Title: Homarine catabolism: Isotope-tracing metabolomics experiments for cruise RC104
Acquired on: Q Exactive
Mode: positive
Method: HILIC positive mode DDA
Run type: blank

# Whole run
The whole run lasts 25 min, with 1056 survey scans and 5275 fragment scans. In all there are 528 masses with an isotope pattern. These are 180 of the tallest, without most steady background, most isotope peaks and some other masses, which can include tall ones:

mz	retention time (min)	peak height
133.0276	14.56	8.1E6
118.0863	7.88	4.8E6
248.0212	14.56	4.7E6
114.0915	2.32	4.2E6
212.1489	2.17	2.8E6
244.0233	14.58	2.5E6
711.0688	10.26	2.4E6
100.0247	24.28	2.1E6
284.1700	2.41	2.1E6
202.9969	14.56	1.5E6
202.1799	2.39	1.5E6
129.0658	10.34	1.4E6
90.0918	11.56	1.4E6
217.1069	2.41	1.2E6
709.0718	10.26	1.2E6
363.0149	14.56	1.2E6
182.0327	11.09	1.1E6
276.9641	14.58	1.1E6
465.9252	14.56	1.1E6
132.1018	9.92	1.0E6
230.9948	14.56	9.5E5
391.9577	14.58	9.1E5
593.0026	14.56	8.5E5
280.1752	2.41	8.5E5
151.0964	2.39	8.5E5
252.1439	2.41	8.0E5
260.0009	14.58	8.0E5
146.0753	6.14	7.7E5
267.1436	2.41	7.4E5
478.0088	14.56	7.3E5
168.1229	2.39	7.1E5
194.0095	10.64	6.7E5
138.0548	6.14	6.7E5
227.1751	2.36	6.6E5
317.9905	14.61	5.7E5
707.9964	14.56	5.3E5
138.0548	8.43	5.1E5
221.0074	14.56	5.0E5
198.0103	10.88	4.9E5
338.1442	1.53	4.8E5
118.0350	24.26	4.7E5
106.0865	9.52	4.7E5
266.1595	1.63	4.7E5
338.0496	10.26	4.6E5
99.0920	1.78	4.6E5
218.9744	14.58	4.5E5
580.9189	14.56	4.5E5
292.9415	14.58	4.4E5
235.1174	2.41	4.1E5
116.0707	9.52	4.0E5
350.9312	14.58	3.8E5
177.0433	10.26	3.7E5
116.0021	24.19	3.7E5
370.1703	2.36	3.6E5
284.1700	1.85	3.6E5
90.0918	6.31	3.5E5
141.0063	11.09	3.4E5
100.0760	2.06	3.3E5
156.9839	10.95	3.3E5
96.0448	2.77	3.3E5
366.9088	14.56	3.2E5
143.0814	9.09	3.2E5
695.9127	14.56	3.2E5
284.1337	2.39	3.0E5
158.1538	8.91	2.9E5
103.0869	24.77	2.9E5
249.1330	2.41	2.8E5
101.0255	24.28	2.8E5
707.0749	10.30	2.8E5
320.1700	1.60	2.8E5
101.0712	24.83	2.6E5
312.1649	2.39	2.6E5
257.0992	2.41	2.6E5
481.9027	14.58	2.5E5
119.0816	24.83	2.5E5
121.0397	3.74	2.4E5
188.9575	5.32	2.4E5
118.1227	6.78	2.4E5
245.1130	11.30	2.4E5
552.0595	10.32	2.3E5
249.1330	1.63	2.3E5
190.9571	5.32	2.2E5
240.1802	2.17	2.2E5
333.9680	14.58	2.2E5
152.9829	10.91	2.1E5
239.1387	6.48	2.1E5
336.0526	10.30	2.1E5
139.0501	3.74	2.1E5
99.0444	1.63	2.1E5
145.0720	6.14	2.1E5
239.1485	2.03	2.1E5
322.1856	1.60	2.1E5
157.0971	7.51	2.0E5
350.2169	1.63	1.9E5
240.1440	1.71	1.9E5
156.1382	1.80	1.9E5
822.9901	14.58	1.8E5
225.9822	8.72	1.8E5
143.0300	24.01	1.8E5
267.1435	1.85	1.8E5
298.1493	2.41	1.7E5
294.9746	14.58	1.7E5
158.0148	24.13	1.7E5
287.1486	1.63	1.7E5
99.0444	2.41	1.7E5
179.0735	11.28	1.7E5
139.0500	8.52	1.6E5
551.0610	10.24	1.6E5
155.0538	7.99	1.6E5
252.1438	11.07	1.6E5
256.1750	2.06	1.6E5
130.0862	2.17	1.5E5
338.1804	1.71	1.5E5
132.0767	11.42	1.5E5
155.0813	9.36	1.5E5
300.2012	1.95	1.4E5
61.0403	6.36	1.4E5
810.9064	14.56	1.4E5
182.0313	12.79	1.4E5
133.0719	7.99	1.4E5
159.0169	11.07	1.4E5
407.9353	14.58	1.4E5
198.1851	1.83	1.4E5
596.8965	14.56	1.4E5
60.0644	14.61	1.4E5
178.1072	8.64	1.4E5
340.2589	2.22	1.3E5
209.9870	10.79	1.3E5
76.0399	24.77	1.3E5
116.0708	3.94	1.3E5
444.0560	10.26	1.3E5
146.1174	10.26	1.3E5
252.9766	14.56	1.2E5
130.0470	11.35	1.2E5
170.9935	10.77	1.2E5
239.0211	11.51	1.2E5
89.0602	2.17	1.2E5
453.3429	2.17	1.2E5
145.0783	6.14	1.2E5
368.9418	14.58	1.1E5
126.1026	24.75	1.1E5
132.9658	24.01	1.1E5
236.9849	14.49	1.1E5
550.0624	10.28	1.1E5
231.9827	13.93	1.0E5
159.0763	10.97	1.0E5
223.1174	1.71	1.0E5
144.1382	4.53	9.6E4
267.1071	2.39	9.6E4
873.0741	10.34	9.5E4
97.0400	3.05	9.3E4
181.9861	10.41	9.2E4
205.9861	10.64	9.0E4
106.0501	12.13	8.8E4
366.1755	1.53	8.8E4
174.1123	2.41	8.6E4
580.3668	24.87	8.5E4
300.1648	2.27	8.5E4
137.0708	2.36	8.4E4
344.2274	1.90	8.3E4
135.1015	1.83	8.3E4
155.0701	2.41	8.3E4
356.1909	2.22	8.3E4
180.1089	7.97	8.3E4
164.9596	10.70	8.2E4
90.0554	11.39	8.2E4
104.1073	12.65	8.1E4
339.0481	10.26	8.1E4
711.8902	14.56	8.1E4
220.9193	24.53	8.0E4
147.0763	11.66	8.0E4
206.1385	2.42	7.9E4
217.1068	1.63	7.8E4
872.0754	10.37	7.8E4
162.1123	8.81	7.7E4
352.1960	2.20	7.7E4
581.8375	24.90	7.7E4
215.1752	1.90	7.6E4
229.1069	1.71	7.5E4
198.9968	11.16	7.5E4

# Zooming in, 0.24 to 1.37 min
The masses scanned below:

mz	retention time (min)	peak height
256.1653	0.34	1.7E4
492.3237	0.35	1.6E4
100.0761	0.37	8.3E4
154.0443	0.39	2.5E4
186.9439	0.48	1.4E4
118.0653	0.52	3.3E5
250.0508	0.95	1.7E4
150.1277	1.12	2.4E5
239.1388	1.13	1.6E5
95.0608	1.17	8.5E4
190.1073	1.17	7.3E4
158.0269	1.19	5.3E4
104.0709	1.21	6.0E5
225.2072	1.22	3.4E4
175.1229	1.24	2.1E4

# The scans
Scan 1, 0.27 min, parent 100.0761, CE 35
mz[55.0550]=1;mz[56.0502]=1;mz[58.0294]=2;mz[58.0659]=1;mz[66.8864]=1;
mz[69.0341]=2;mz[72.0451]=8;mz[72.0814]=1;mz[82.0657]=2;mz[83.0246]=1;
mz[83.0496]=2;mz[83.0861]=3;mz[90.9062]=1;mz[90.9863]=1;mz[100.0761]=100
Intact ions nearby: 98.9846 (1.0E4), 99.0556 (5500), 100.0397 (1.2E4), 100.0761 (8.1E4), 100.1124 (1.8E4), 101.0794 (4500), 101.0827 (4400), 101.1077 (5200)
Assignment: Ion C5H10NO+, likely [M+H]+ of C5H9NO; structure open. Estimated probability 0.87.
Chance of each structure for C5H9NO [M+H]+:
Butyl isocyanate, CCCCN=C=O: 0.16
4-ethylazetidin-2-one, CCC1CC(=O)N1: 0.07
none of these: 0.77
Fragment ions:
m/z 55.0550 C4H7+ loss of CH3NO
m/z 56.0502 C3H6N+ loss of C2H4O
m/z 58.0294 C2H4NO+ loss of C3H6
m/z 58.0659 C3H8N+ loss of C2H2O
m/z 69.0341 C4H5O+ loss of CH5N
m/z 72.0451 C3H6NO+ loss of C2H4
m/z 72.0814 C4H10N+ loss of CO
m/z 82.0657 C5H8N+ loss of H2O
m/z 83.0496 C5H7O+ loss of NH3
m/z 100.0761 precursor

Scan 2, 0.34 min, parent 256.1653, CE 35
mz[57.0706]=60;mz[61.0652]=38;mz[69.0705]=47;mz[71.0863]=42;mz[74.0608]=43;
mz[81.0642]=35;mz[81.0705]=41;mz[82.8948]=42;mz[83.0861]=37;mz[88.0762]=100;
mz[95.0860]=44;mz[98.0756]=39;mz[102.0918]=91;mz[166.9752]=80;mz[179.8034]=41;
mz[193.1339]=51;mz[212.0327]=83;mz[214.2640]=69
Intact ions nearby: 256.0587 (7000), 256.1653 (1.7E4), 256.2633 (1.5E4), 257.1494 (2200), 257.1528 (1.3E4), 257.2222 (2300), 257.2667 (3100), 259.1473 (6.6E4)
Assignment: Ion formula probably C12H22N3O3+. Estimated probability 0.81. The spectrum may be mixed.
Fragment ions:
m/z 57.0706 C4H9+
m/z 61.0652 C3H9O+
m/z 69.0705 C5H9+
m/z 71.0863 C5H11+
m/z 74.0608 C3H8NO+
m/z 81.0705 C6H9+
m/z 83.0861 C6H11+
m/z 88.0762 C4H10NO+
m/z 95.0860 C7H11+
m/z 102.0918 C5H12NO+
m/z 193.1339 C11H17N2O+ loss of CH5NO2

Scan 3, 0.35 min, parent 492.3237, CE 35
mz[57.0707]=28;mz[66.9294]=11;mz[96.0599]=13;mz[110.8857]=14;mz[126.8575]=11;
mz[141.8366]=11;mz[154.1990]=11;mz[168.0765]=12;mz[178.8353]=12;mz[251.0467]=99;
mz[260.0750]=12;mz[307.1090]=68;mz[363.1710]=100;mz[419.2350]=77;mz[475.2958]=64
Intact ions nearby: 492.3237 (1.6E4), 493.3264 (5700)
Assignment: The ion is C28H47NO4P+. A better scan would help confirm this.

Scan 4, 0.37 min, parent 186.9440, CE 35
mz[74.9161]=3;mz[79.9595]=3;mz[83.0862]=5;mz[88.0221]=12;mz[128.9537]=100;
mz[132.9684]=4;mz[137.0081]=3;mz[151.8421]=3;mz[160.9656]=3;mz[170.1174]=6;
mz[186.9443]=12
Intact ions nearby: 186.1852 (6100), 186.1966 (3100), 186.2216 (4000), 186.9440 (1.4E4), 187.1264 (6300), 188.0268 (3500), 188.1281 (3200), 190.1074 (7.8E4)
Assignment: Reads as inorganic or metal-containing ion. Estimated probability 0.80.

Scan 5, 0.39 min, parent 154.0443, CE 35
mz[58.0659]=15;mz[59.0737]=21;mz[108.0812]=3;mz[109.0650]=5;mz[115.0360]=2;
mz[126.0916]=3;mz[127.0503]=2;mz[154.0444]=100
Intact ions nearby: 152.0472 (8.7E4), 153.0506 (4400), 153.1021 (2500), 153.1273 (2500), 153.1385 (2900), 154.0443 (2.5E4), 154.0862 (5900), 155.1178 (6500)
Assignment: Fragments with one fitting formula: 109.0650 C7H9O+. No formula scored well. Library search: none.

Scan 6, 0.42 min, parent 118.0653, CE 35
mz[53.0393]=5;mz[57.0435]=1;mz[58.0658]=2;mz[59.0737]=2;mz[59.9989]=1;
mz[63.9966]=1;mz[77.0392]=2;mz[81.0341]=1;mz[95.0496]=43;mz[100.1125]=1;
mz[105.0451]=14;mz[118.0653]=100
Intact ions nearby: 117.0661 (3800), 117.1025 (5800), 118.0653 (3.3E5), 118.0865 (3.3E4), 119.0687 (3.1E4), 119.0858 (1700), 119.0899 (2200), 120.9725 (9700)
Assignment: Ion formula probably C8H8N+.

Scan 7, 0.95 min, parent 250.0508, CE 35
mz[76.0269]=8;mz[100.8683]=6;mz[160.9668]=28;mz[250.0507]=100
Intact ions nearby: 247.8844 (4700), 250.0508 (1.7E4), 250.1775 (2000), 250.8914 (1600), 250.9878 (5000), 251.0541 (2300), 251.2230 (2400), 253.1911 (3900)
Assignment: The ion is C7H17KNO4S+. Another ion of the same compound would help confirm this. Estimated probability 0.97.
Fragment ions:
m/z 160.9668 C3H6KO3S+ loss of C4H11NO
m/z 250.0507 precursor

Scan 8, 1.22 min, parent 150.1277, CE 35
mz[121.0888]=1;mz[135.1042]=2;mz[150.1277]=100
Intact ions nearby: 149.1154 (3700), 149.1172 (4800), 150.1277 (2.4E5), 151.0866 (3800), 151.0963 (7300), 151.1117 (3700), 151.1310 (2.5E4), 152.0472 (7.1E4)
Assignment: The ion is C10H16N+. Estimated probability 1.00.
Fragment ions:
m/z 121.0888 C8H11N+•
m/z 135.1042 C9H13N+•
m/z 150.1277 precursor

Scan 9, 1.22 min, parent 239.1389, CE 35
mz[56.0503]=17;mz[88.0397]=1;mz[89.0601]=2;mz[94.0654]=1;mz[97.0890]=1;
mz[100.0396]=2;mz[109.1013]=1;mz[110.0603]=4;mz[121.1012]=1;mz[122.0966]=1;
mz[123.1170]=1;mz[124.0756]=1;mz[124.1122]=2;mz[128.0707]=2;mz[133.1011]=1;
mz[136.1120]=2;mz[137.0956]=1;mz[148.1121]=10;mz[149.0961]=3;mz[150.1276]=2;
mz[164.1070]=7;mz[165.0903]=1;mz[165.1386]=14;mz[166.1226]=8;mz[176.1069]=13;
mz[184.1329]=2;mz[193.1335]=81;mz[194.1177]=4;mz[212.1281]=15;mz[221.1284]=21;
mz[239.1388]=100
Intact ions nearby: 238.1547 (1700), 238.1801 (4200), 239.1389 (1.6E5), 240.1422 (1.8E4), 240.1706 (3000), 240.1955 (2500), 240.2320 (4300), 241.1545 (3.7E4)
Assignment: The ion is C12H19N2O3+. Estimated probability 0.98.
Fragment ions:
m/z 56.0503 C3H6N+
m/z 110.0603 C6H8NO+
m/z 148.1121 C10H14N+ loss of C2H5NO3
m/z 164.1070 C10H14NO+ loss of C2H5NO2
m/z 165.1386 C10H17N2+ loss of C2H2O3
m/z 166.1226 C10H16NO+ loss of C2H3NO2
m/z 176.1069 C11H14NO+ loss of CH5NO2
m/z 193.1335 C11H17N2O+ loss of CH2O2
m/z 194.1177 C11H16NO2+ loss of CH3NO
m/z 212.1281 C11H18NO3+ loss of HCN
m/z 221.1284 C12H17N2O2+ loss of H2O
m/z 239.1388 precursor

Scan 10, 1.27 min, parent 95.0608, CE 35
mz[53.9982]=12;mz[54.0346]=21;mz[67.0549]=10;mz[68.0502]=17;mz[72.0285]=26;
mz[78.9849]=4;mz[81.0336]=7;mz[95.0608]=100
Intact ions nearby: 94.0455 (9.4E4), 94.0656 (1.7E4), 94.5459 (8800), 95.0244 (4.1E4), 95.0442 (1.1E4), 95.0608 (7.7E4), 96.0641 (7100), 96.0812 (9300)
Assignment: Losses from the precursor: HCN to 68.0502. Fragments with one fitting formula: 68.0502 C4H6N+, 67.0549 C5H7+. No formula scored well. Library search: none.

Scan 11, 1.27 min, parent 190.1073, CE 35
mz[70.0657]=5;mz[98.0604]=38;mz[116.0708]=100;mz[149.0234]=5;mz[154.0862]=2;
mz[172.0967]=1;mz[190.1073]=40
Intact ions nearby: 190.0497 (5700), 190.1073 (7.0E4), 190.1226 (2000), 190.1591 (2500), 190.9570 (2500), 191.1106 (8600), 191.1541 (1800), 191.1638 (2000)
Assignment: The ion is C8H16NO4+. Estimated probability 1.00.
Fragment ions:
m/z 70.0657 C4H8N+
m/z 98.0604 C5H8NO+ loss of C3H8O3
m/z 116.0708 C5H10NO2+ loss of C3H6O2
m/z 190.1073 precursor

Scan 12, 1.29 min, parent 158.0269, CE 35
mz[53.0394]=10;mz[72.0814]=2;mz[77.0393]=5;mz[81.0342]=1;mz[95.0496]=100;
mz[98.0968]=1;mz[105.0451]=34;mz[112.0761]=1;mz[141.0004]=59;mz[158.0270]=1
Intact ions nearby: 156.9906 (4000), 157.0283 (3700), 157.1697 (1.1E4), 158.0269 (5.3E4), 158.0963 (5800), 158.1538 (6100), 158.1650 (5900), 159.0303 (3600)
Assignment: The ion is C6H8NO2S+. Estimated probability 1.00.
Fragment ions:
m/z 53.0394 C4H5+
m/z 77.0393 C6H5+ loss of H3NO2S
m/z 95.0496 C6H7O+ loss of HNOS
m/z 141.0004 C6H5O2S+ loss of NH3
m/z 158.0270 precursor

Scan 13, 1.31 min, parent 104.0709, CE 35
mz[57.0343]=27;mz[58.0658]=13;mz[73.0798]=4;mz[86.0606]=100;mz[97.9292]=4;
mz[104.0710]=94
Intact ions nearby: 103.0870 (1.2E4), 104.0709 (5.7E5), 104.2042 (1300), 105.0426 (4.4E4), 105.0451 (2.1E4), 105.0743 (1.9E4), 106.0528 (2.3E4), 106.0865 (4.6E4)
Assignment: [M+H]+ of C4H9NO2, probably 3-aminoisobutanoic acid, CC(CN)C(=O)O. Estimated probability 0.80.
Chance of each structure for C4H9NO2 [M+H]+:
3-aminoisobutanoic acid, CC(CN)C(=O)O: 0.80
none of these: 0.20
Fragment ions:
m/z 57.0343 C3H5O+ loss of CH5NO
m/z 58.0658 C3H8N+ loss of CH2O2
m/z 86.0606 C4H8NO+ loss of H2O
m/z 104.0710 precursor

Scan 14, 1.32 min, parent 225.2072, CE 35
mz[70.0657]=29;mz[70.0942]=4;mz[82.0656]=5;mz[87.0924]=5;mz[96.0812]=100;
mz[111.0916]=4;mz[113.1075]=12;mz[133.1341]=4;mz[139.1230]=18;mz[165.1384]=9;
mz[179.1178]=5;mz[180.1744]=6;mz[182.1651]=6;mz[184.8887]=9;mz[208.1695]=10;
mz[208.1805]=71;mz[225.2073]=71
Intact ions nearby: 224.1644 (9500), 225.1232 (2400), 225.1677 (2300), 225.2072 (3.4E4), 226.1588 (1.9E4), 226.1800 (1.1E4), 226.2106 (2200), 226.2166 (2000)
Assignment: Ion C12H25N4+, likely [M+H]+ of C12H24N4; structure open. Estimated probability 0.92.
Chance of each structure for C12H24N4 [M+H]+:
CC1CC2NC(C)NC3NC(C)CC(N1)C23: 0.14
5,12-dimethyl-1,4,8,11-tetrazacyclotetradeca-4,11-diene, CC1=NCCNCCC(C)=NCCNCC1: 0.10
CC1CC2NC(C)CC3NC(C)CC(N1)N32: 0.04
none of these: 0.72
Fragment ions:
m/z 70.0657 C4H8N+
m/z 82.0656 C5H8N+
m/z 87.0924 C4H11N2+
m/z 96.0812 C6H10N+
m/z 111.0916 C6H11N2+
m/z 113.1075 C6H13N2+
m/z 139.1230 C8H15N2+ loss of C4H10N2
m/z 165.1384 C10H17N2+ loss of C2H8N2
m/z 182.1651 C10H20N3+ loss of C2H5N
m/z 208.1805 C12H22N3+ loss of NH3
m/z 225.2073 precursor

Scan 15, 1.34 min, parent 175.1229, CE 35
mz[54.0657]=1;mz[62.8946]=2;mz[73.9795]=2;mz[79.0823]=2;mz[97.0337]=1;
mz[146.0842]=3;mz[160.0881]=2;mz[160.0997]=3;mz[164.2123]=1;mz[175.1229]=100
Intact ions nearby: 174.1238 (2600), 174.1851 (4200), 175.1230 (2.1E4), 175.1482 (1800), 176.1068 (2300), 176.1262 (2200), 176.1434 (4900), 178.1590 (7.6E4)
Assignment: Ion formula probably C11H15N2+.

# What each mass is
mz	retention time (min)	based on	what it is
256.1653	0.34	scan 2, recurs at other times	tentatively C12H22N3O3+ (the spectrum may be mixed) (perhaps background, or a peak's tail)
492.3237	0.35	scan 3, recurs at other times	probably C28H47NO4P+ (perhaps background, or a peak's tail)
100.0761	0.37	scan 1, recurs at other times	probably C5H9NO [M+H]+ (perhaps background, or a peak's tail)
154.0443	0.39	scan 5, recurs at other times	no label (perhaps background, or a peak's tail)
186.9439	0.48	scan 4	probably an inorganic or metal-containing ion
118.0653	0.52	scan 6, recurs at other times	tentatively C8H8N+ (perhaps background, or a peak's tail)
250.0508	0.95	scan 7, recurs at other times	probably C7H17KNO4S+ (perhaps background, or a peak's tail)
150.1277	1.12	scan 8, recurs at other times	C10H16N+ (perhaps background, or a peak's tail)
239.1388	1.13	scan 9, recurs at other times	C12H19N2O3+ (perhaps background, or a peak's tail)
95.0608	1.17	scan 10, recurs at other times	no label (perhaps background, or a peak's tail)
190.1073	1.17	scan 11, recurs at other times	C8H16NO4+ (perhaps background, or a peak's tail)
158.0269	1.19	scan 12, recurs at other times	C6H8NO2S+ (perhaps background, or a peak's tail)
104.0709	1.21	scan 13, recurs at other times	likely 3-aminoisobutanoic acid, C4H9NO2 [M+H]+ (perhaps background, or a peak's tail)
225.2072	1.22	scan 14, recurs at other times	probably C12H24N4 [M+H]+ (perhaps background, or a peak's tail)
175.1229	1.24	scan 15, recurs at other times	tentatively C11H15N2+ (perhaps background, or a peak's tail)